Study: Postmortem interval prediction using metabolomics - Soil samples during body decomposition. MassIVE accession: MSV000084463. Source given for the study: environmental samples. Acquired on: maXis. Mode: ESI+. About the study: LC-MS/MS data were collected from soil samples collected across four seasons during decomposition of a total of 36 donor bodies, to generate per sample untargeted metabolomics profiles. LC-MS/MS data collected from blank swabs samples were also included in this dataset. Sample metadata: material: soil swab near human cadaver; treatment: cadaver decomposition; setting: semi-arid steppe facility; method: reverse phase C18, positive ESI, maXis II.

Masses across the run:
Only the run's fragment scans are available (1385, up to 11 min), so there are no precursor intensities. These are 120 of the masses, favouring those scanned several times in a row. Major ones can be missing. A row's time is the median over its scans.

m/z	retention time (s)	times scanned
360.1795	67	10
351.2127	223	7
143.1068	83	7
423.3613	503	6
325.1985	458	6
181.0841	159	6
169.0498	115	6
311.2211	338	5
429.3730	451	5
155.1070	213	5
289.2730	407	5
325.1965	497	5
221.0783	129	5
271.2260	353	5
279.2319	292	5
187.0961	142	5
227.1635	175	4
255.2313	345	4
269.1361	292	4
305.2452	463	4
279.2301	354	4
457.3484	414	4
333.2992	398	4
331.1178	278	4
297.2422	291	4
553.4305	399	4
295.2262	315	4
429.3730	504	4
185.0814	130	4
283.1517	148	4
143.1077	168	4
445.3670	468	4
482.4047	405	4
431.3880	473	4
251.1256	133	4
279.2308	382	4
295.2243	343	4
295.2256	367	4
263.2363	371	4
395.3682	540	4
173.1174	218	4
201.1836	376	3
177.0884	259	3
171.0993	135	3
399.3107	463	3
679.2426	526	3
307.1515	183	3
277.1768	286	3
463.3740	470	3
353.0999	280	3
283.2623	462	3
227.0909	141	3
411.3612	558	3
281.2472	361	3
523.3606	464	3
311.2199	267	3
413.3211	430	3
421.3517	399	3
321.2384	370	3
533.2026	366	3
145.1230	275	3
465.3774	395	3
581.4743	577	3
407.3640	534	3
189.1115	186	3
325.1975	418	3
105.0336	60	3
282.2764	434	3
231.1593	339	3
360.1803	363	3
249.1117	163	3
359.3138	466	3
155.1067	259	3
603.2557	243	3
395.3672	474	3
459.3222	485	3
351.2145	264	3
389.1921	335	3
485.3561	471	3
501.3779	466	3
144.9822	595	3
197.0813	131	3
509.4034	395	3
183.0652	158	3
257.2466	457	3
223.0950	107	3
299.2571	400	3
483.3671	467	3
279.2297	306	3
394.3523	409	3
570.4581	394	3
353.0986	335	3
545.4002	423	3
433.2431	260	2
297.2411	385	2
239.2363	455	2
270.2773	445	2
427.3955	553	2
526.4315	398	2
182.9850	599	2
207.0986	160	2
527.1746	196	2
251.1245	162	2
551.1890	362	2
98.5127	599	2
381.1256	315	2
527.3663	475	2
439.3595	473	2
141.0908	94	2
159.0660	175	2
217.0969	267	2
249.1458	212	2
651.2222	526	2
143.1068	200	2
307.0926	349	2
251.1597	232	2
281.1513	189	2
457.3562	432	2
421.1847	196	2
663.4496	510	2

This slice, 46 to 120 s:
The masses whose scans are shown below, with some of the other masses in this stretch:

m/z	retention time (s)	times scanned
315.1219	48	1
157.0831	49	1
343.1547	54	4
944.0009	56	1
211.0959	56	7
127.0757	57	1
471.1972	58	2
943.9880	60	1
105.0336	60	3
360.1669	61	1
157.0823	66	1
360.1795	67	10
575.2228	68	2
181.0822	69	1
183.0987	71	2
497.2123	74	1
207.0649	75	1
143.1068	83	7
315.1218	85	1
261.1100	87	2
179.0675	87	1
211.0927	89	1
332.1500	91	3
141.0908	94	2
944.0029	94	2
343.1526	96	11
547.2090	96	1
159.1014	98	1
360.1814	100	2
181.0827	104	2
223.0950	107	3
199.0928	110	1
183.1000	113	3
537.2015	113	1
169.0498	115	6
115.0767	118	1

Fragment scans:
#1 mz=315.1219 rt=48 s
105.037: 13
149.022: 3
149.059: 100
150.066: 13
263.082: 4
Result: Likely Diethylene glycol dibenzoate, O=C(OCCOCCOC(=O)c1ccccc1)c1ccccc1 (C18H18O5, [M+H]+). A better scan would help confirm this.
Chance of each structure for C18H18O5 [M+H]+: Diethylene glycol dibenzoate, O=C(OCCOCCOC(=O)c1ccccc1)c1ccccc1 0.87; none of these 0.13
Peak assignments: 149.059 C9H9O2+ (*CCOC(=O)c1ccccc1)

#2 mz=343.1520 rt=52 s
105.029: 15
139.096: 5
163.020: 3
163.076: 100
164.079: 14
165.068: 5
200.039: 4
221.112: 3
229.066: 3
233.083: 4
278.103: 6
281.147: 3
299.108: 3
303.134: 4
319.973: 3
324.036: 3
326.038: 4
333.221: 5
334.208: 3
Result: [M+H]+ of C20H22O5; probably Di(propylene glycol) dibenzoate, CC(COCC(C)OC(=O)c1ccccc1)OC(=O)c1ccccc1 or a near isomer. Class: Benzene and substituted derivatives. A better scan would help confirm this.
Chance of each structure for C20H22O5 [M+H]+: Di(propylene glycol) dibenzoate, CC(COCC(C)OC(=O)c1ccccc1)OC(=O)c1ccccc1 0.39; 2-(2-benzoyloxypropoxy)propyl benzoate, CC(COC(=O)c1ccccc1)OCC(C)OC(=O)c1ccccc1 0.09; 3-(3-benzoyloxypropoxy)propyl benzoate, O=C(OCCCOCCCOC(=O)c1ccccc1)c1ccccc1 0.08; 2-(1-benzoyloxypropan-2-yloxy)propyl benzoate, CC(COC(=O)c1ccccc1)OC(C)COC(=O)c1ccccc1 0.07; none of these 0.37
Peak assignments: 163.076 C10H11O2+ loss of C10H12O3; 165.068 C13H9+ loss of C7H14O5

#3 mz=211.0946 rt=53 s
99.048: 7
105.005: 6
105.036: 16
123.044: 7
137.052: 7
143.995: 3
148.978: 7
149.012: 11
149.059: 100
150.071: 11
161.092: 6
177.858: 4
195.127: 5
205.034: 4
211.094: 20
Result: Likely 2-(2-Hydroxyethoxy)ethyl benzoate, O=C(OCCOCCO)c1ccccc1 (C11H14O4, [M+H]+). A better scan would help confirm this.
Chance of each structure for C11H14O4 [M+H]+: 2-(2-Hydroxyethoxy)ethyl benzoate, O=C(OCCOCCO)c1ccccc1 0.76; none of these 0.24
Peak assignments: 123.044 C7H7O2+ (*OC(=O)c1ccccc1); 149.059 C9H9O2+ (*CCOC(=O)c1ccccc1)

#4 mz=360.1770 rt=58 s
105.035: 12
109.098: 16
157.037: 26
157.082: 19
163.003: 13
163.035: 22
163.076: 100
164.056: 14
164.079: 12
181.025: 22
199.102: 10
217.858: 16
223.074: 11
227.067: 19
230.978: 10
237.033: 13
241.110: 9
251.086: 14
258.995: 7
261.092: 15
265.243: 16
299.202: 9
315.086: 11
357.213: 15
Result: Ion formula C20H26NO5+; adduct and structure open. A better scan would help confirm this. Much of the strong signal is not assigned to this ion.

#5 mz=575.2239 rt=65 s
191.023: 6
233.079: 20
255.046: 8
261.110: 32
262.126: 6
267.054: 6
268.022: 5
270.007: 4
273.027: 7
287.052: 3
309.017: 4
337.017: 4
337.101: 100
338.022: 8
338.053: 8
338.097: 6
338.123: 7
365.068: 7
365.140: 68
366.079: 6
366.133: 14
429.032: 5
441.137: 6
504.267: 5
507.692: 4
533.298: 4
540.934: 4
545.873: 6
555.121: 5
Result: Ion C31H36NaO9+, likely [M+Na]+ of C31H36O9; structure open. A better scan would help confirm this.
Peak assignments: 273.027 C10H9O9+; 337.101 C18H18NaO5+; 365.068 C20H13O7+

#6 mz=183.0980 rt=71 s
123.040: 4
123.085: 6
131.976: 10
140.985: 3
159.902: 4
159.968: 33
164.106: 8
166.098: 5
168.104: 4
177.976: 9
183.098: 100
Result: Tentative composition C6H11N6O+. A better scan would help confirm this.

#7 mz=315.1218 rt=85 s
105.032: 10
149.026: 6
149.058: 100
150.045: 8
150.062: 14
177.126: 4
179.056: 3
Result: [M+H]+ of C18H18O5; probably Diethylene glycol dibenzoate, O=C(OCCOCCOC(=O)c1ccccc1)c1ccccc1 or a near isomer.
Chance of each structure for C18H18O5 [M+H]+: Diethylene glycol dibenzoate, O=C(OCCOCCOC(=O)c1ccccc1)c1ccccc1 0.41; none of these 0.59
Peak assignments: 105.032 C7H5O+; 149.058 C9H9O2+ loss of C9H10O3

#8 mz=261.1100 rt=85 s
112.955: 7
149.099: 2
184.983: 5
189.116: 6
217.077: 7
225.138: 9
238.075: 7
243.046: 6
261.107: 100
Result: Ion formula C13H18NaO4+; adduct and structure open. This ion alone may not settle the call.

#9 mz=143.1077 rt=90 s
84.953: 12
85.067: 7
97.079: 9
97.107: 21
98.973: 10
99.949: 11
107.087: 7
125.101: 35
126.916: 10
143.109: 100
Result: Losses from the precursor: 2 H2O to 107.087. Formula: undetermined. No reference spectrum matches.

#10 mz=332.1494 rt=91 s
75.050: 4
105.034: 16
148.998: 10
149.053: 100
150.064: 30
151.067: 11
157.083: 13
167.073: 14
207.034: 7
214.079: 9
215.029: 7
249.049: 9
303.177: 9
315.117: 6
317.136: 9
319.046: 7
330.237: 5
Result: Ion formula C18H22NO5+; adduct and structure open. A better scan would help confirm this. Much of the strong signal is not assigned to this ion.

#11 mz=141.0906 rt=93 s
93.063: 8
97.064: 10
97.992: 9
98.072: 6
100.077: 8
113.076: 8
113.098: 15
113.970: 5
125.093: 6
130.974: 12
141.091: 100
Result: Ion formula C8H13O2+; adduct and structure open. A better scan would help confirm this.

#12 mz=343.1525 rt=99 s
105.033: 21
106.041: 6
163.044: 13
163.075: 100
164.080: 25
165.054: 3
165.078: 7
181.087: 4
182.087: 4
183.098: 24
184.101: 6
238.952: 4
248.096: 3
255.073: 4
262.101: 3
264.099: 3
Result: Tentatively Di(propylene glycol) dibenzoate, CC(COCC(C)OC(=O)c1ccccc1)OC(=O)c1ccccc1 (C20H22O5, [M+H]+). Class: Benzene and substituted derivatives.
Chance of each structure for C20H22O5 [M+H]+: Di(propylene glycol) dibenzoate, CC(COCC(C)OC(=O)c1ccccc1)OC(=O)c1ccccc1 0.55; 2-(2-benzoyloxypropoxy)propyl benzoate, CC(COC(=O)c1ccccc1)OCC(C)OC(=O)c1ccccc1 0.20; 3-(3-benzoyloxypropoxy)propyl benzoate, O=C(OCCCOCCCOC(=O)c1ccccc1)c1ccccc1 0.06; 2-(1-benzoyloxypropan-2-yloxy)propyl benzoate, CC(COC(=O)c1ccccc1)OC(C)COC(=O)c1ccccc1 0.06; none of these 0.13
Peak assignments: 105.033 C7H5O+; 163.075 C10H11O2+ loss of C10H12O3; 181.087 C10H13O3+ loss of C10H10O2

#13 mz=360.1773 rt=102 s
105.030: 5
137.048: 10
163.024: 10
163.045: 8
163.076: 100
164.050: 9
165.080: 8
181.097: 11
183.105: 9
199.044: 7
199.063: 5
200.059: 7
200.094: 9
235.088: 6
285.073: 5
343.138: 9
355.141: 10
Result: [M+NH4]+ of C20H22O5; a weak lead is Di(propylene glycol) dibenzoate, CC(COCC(C)OC(=O)c1ccccc1)OC(=O)c1ccccc1 or something close to it. A better scan would help confirm this.
Chance of each structure for C20H22O5 [M+NH4]+: Di(propylene glycol) dibenzoate, CC(COCC(C)OC(=O)c1ccccc1)OC(=O)c1ccccc1 0.26; 2-(2-benzoyloxypropoxy)propyl benzoate, CC(COC(=O)c1ccccc1)OCC(C)OC(=O)c1ccccc1 0.09; 2-(1-benzoyloxypropan-2-yloxy)propyl benzoate, CC(COC(=O)c1ccccc1)OC(C)COC(=O)c1ccccc1 0.08; 3-(3-benzoyloxypropoxy)propyl benzoate, O=C(OCCCOCCCOC(=O)c1ccccc1)c1ccccc1 0.06; none of these 0.51
Peak assignments: 163.076 C10H11O2+ loss of C10H15NO3

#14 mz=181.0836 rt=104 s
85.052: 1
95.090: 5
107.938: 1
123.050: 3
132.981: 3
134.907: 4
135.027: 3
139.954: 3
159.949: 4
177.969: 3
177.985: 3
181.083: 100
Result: Tentative composition C8H14NaO3+. This ion alone may not settle the call.

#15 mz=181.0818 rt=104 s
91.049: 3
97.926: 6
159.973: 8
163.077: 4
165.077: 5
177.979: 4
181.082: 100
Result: Tentative composition C8H14NaO3+. This ion alone may not settle the call.

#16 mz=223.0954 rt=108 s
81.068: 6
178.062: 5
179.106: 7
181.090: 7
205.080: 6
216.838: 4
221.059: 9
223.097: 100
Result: Tentative composition C12H15O4+.

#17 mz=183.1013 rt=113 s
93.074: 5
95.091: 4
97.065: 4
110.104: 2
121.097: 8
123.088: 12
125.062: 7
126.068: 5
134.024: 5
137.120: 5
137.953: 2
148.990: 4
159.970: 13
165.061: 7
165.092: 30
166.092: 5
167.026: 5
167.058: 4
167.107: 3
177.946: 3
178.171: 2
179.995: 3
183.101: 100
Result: Tentative composition C10H15O3+.

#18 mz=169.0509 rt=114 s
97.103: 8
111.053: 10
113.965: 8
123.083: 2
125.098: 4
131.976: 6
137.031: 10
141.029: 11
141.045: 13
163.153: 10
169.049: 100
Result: Ion formula C8H9O4+; adduct and structure open. A better scan would help confirm this.

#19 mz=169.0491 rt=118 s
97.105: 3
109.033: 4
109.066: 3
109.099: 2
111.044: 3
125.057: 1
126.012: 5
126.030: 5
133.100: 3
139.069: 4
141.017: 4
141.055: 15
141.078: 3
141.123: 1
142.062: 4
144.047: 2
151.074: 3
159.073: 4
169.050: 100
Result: Tentative composition C8H9O4+.

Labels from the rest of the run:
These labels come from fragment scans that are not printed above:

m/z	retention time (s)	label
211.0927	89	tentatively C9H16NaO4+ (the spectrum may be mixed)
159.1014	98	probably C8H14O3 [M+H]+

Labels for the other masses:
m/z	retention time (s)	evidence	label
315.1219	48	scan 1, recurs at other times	likely Diethylene glycol dibenzoate, C18H18O5 [M+H]+, usually a lab contaminant (perhaps background, or a peak's tail)
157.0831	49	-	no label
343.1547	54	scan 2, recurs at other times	likely Di(propylene glycol) dibenzoate or an isomer, C20H22O5 [M+H]+, usually a lab contaminant (perhaps background, or a peak's tail)
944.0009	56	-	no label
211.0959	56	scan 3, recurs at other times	likely 2-(2-Hydroxyethoxy)ethyl benzoate, C11H14O4 [M+H]+, usually a lab contaminant (perhaps background, or a peak's tail)
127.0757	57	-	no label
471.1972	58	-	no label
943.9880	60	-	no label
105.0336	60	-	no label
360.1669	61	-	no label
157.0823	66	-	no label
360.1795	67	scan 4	probably C20H26NO5+ (the spectrum may be mixed)
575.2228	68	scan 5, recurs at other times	probably C31H36O9 [M+Na]+ (perhaps background, or a peak's tail)
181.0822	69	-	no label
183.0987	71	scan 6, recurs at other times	tentatively C6H11N6O+ (perhaps background, or a peak's tail)
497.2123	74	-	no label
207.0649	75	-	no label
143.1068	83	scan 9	no label
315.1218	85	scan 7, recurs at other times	likely Diethylene glycol dibenzoate or an isomer, C18H18O5 [M+H]+, usually a lab contaminant (perhaps background, or a peak's tail)
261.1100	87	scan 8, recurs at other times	probably C13H18NaO4+ (perhaps background, or a peak's tail)
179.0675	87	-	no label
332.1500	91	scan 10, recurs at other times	probably C18H22NO5+ (the spectrum may be mixed) (perhaps background, or a peak's tail)
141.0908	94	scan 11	probably C8H13O2+
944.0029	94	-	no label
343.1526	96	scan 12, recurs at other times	tentatively Di(propylene glycol) dibenzoate, C20H22O5 [M+H]+, usually a lab contaminant (perhaps background, or a peak's tail)
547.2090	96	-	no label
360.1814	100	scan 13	tentatively Di(propylene glycol) dibenzoate or an isomer, C20H22O5 [M+NH4]+, usually a lab contaminant
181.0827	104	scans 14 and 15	tentatively C8H14NaO3+
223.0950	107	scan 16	tentatively C12H15O4+
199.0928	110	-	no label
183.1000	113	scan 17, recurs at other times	tentatively C10H15O3+ (perhaps background, or a peak's tail)
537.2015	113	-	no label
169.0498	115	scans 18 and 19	probably C8H9O4+
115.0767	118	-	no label